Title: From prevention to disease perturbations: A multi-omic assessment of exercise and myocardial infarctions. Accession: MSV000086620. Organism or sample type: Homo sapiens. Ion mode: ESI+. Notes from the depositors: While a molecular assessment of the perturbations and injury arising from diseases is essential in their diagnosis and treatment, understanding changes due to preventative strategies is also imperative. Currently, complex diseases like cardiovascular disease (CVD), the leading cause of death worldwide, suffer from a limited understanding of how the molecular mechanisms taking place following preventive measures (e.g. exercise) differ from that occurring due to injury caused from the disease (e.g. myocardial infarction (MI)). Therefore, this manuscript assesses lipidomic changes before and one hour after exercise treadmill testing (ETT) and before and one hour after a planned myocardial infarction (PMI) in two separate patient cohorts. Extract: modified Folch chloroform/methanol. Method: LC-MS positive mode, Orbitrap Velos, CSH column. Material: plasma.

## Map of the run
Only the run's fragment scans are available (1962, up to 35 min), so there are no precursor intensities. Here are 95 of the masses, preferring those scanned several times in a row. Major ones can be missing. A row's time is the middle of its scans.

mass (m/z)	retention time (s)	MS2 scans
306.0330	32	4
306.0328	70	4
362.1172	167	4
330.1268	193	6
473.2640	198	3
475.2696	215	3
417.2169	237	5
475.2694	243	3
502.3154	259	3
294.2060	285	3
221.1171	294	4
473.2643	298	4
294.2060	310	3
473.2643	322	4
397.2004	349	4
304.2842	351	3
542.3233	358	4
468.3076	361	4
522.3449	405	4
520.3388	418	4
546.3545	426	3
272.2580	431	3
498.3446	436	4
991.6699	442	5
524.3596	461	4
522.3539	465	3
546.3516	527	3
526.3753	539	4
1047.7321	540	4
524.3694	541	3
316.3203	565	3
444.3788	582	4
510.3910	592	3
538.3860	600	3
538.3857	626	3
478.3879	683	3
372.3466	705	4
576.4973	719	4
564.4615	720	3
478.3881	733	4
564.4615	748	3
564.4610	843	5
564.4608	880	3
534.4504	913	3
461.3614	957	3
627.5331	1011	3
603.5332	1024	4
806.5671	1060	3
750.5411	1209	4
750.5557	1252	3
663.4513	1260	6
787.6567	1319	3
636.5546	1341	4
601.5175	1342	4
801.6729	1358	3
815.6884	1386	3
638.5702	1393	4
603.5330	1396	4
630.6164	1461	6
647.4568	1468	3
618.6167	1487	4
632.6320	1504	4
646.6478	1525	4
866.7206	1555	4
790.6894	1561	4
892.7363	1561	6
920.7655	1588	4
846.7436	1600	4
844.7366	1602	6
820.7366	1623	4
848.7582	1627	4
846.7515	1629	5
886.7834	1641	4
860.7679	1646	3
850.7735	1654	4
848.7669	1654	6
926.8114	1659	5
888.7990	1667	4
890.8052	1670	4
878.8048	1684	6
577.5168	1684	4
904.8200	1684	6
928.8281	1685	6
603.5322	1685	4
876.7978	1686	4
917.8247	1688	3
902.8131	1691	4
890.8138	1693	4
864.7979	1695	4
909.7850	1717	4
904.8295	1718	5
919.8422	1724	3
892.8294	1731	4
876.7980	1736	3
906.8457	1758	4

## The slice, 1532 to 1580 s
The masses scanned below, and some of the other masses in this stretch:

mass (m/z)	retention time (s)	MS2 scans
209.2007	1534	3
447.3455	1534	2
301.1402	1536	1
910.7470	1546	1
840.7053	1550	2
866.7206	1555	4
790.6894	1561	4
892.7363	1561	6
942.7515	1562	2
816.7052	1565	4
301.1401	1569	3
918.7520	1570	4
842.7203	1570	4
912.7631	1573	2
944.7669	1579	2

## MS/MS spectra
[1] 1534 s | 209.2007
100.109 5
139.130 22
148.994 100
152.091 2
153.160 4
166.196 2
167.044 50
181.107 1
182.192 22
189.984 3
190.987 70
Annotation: Ion formula C13H25N2+; adduct and structure open. A better scan would help confirm this. Some main peaks are unassigned, so the spectrum may be mixed.

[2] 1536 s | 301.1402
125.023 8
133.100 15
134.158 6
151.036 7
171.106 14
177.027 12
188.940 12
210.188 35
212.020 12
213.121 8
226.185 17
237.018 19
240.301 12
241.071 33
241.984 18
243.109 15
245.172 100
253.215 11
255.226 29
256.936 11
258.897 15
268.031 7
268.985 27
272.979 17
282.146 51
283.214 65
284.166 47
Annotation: Ion formula probably C16H22NaO4+. A better scan would help confirm this.

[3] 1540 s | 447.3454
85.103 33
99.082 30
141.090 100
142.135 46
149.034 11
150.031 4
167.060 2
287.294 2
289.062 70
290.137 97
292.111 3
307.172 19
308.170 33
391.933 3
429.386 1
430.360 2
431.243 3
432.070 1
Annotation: Ion formula probably C28H47O4+. A better scan would help confirm this. Some main peaks are unassigned, so the spectrum may be mixed.

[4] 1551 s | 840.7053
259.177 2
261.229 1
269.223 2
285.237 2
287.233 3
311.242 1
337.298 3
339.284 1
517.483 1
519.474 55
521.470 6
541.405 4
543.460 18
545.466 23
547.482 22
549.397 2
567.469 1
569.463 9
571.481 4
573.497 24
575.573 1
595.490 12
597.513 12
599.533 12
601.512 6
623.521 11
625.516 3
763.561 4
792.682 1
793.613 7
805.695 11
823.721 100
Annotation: Ion formula probably C53H94NO6+.

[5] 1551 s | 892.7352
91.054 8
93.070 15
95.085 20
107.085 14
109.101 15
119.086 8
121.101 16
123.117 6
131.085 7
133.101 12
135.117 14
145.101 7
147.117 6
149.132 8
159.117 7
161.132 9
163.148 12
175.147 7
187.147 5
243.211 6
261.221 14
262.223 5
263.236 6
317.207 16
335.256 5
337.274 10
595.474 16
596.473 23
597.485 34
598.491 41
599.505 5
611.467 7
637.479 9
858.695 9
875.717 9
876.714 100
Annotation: Lipid: TG 54:8 (C57H94O6, [M+NH4]+).
Peak assignments: 91.054 C7H7+ | 93.070 C7H9+ | 95.085 C7H11+ | 107.085 C8H11+ | 109.101 C8H13+ | 119.086 C9H11+ | 121.101 C9H13+ | 123.117 C9H15+ | 131.085 C10H11+ | 133.101 C10H13+ | 135.117 C10H15+ | 145.101 C11H13+ | 147.117 C11H15+ | 149.132 C11H17+ | 159.117 C12H15+ | 161.132 C12H17+ | 163.148 C12H19+ | 175.147 C13H19+ | 243.211 C18H27+ | 261.221 C18H29O+ | 263.236 C18H31O+ | 337.274 C21H37O3+ | 595.474 C39H63O4+ | 597.485 C39H65O4+ | 611.467 C39H63O5+ | 858.695 C56H92NO5+

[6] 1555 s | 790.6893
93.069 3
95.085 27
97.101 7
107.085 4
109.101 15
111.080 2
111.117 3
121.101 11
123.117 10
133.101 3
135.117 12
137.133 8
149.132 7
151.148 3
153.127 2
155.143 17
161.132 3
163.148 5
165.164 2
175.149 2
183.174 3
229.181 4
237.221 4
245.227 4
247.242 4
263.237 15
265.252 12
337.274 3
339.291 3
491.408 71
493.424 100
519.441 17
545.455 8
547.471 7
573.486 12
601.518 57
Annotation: Level 3: TG 46:3 | C49H88O6 | [M+NH4]+.
Peak assignments: 95.085 C7H11+ | 97.101 C7H13+ | 109.101 C8H13+ | 121.101 C9H13+ | 123.117 C9H15+ | 135.117 C10H15+ | 137.133 C10H17+ | 149.132 C11H17+ | 155.143 C10H19O+ | 163.148 C12H19+ | 263.237 C18H31O+ | 265.252 C18H33O+ | 491.408 C31H55O4+ | 493.424 C31H57O4+ | 519.441 C33H59O4+ | 545.455 C35H61O4+ | 547.471 C35H63O4+ | 573.486 C37H65O4+ | 601.518 C39H69O4+

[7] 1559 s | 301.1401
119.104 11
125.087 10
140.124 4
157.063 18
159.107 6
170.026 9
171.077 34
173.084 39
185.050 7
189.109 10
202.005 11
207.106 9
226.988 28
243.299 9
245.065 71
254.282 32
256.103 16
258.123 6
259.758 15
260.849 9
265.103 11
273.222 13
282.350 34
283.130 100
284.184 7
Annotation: Ion formula probably C16H22NaO4+. A better scan would help confirm this.

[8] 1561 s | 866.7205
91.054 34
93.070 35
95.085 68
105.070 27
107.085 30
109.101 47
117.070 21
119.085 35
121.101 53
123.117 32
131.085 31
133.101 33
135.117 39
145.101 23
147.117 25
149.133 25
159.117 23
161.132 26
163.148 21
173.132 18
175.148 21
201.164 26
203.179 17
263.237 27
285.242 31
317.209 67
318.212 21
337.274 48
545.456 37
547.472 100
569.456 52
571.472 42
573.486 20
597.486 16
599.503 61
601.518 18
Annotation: Lipid: TG 52:7 (C55H92O6, [M+NH4]+). Sum composition; the individual chains are not resolved.
Peak assignments: 91.054 C7H7+ | 93.070 C7H9+ | 95.085 C7H11+ | 105.070 C8H9+ | 107.085 C8H11+ | 109.101 C8H13+ | 117.070 C9H9+ | 119.085 C9H11+ | 121.101 C9H13+ | 123.117 C9H15+ | 131.085 C10H11+ | 133.101 C10H13+ | 135.117 C10H15+ | 145.101 C11H13+ | 147.117 C11H15+ | 149.133 C11H17+ | 159.117 C12H15+ | 161.132 C12H17+ | 163.148 C12H19+ | 173.132 C13H17+ | 175.148 C13H19+ | 201.164 C15H21+ | 203.179 C15H23+ | 263.237 C18H31O+ | 285.242 C17H33O3+ | 337.274 C21H37O3+ | 545.456 C35H61O4+ | 547.472 C35H63O4+ | 569.456 C37H61O4+ | 571.472 C37H63O4+ | 573.486 C37H65O4+ | 597.486 C39H65O4+ | 599.503 C39H67O4+ | 601.518 C39H69O4+

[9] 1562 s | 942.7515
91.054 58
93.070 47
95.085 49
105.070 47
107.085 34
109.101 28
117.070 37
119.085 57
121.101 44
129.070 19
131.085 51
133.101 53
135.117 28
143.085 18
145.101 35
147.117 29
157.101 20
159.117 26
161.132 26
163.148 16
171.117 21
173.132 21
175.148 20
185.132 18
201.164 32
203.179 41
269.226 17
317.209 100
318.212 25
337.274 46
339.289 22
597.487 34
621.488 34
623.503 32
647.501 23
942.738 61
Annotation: Lipid: TG 58:11 (C61H96O6, [M+NH4]+). Only the total of carbons and double bonds is known.
Peak assignments: 91.054 C7H7+ | 93.070 C7H9+ | 95.085 C7H11+ | 105.070 C8H9+ | 107.085 C8H11+ | 109.101 C8H13+ | 117.070 C9H9+ | 119.085 C9H11+ | 121.101 C9H13+ | 129.070 C10H9+ | 131.085 C10H11+ | 133.101 C10H13+ | 135.117 C10H15+ | 143.085 C11H11+ | 145.101 C11H13+ | 147.117 C11H15+ | 157.101 C12H13+ | 159.117 C12H15+ | 161.132 C12H17+ | 163.148 C12H19+ | 171.117 C13H15+ | 173.132 C13H17+ | 175.148 C13H19+ | 185.132 C14H17+ | 201.164 C15H21+ | 203.179 C15H23+ | 269.226 C20H29+ | 337.274 C21H37O3+ | 339.289 C21H39O3+ | 597.487 C39H65O4+ | 621.488 C41H65O4+ | 623.503 C41H67O4+ | 647.501 C43H67O4+

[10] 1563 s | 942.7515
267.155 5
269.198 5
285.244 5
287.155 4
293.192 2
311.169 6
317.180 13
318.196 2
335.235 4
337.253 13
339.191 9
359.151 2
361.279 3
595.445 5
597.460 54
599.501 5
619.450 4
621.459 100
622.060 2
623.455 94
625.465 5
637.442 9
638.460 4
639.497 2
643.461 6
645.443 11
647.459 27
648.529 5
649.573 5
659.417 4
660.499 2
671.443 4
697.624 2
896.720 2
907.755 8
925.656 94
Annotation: Ion formula probably C61H100NO6+.

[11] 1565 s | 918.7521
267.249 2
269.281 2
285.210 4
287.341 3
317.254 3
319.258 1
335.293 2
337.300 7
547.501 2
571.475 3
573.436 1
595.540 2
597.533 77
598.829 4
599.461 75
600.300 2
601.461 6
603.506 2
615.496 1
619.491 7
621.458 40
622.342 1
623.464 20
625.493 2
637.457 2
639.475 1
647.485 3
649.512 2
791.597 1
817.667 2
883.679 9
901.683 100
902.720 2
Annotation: Ion formula probably C59H100NO6+. Some main peaks are unassigned, so the spectrum may be mixed.

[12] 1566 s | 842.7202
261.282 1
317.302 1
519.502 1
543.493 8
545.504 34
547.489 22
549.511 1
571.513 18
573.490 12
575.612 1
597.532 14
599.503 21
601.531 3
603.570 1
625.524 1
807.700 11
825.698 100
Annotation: Ion formula probably C53H96NO6+.
Peak assignments: 599.503 C39H67O4+ | 825.698 C53H93O6+ (loss of NH3)

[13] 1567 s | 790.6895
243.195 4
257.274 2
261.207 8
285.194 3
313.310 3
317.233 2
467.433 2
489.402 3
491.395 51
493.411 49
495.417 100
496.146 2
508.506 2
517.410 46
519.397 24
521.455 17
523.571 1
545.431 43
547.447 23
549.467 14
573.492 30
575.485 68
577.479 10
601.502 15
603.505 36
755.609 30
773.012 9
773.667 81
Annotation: Ion formula probably C49H92NO6+.

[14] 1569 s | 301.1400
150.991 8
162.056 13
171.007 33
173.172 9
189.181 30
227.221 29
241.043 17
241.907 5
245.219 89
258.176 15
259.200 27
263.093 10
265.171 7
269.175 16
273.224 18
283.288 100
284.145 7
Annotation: Ion formula probably C16H22NaO4+. A better scan would help confirm this.

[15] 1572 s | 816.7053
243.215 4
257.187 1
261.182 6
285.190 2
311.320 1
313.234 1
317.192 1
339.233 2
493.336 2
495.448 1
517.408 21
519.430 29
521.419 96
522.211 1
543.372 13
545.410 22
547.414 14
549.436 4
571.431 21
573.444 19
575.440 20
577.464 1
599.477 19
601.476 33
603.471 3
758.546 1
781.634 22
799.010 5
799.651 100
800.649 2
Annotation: Ion formula probably C51H94NO6+.

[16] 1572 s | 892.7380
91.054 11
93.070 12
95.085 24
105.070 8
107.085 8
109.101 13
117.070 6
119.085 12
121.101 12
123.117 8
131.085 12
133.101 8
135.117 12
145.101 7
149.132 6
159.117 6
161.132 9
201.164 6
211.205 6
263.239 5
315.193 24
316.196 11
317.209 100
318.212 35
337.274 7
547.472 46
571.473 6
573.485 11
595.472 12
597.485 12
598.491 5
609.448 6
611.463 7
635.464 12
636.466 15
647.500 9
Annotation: Ion formula C57H98NO6+; adduct and structure open. Likely class: Glycerolipids.
Peak assignments: 91.054 C7H7+ | 93.070 C7H9+ | 95.085 C7H11+ | 105.070 C8H9+ | 107.085 C8H11+ | 109.101 C8H13+ | 117.070 C9H9+ | 119.085 C9H11+ | 121.101 C9H13+ | 123.117 C9H15+ | 131.085 C10H11+ | 133.101 C10H13+ | 135.117 C10H15+ | 145.101 C11H13+ | 149.132 C11H17+ | 159.117 C12H15+ | 161.132 C12H17+ | 201.164 C15H21+ | 211.205 C14H27O+ | 337.274 C21H37O3+ | 547.472 C35H63O4+ | 571.473 C37H63O4+ | 573.485 C37H65O4+ | 595.472 C39H63O4+ | 597.485 C39H65O4+ | 609.448 C39H61O5+ | 635.464 C41H63O5+ | 647.500 C43H67O4+

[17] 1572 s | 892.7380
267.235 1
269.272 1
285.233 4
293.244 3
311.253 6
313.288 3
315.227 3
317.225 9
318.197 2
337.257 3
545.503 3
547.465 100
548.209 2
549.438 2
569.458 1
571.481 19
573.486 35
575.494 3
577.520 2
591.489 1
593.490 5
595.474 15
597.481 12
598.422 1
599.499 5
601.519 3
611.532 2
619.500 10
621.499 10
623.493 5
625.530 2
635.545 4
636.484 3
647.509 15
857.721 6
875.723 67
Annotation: Ion formula C57H98NO6+; adduct and structure open. A better scan would help confirm this.

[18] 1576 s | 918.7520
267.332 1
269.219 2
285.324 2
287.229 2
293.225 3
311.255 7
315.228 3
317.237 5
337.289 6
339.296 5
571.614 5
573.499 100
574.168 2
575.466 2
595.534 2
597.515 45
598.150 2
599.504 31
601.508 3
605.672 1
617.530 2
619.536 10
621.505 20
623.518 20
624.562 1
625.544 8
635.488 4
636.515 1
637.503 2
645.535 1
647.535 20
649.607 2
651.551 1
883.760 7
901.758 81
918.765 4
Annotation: Ion formula probably C59H100NO6+.

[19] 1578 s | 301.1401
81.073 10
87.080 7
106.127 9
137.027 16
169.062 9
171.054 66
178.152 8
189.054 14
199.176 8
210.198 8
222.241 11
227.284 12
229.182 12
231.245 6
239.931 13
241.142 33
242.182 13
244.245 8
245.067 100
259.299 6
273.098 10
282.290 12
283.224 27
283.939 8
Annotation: Ion formula probably C16H22NaO4+. A better scan would help confirm this.

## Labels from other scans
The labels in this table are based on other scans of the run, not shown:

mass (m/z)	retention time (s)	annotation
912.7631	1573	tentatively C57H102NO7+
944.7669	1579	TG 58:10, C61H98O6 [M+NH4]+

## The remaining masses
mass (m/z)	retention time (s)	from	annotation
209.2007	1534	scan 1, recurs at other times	probably C13H25N2+ (the spectrum may be mixed) (perhaps background, or a peak's tail)
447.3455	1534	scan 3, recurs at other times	tentatively C28H47O4+ (the spectrum may be mixed) (perhaps background, or a peak's tail)
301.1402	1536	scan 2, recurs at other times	tentatively C16H22NaO4+ (perhaps background, or a peak's tail)
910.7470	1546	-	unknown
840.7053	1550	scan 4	tentatively C53H94NO6+
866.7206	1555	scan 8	TG 52:7, C55H92O6 [M+NH4]+
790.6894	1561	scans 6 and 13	TG 46:3, C49H88O6 [M+NH4]+
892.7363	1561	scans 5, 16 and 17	TG 54:8, C57H94O6 [M+NH4]+
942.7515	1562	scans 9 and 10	TG 58:11, C61H96O6 [M+NH4]+
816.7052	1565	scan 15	tentatively C51H94NO6+
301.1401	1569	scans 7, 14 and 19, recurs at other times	tentatively C16H22NaO4+ (perhaps background, or a peak's tail)
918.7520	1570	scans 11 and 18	tentatively C59H100NO6+ (the spectrum may be mixed)
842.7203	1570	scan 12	tentatively C53H96NO6+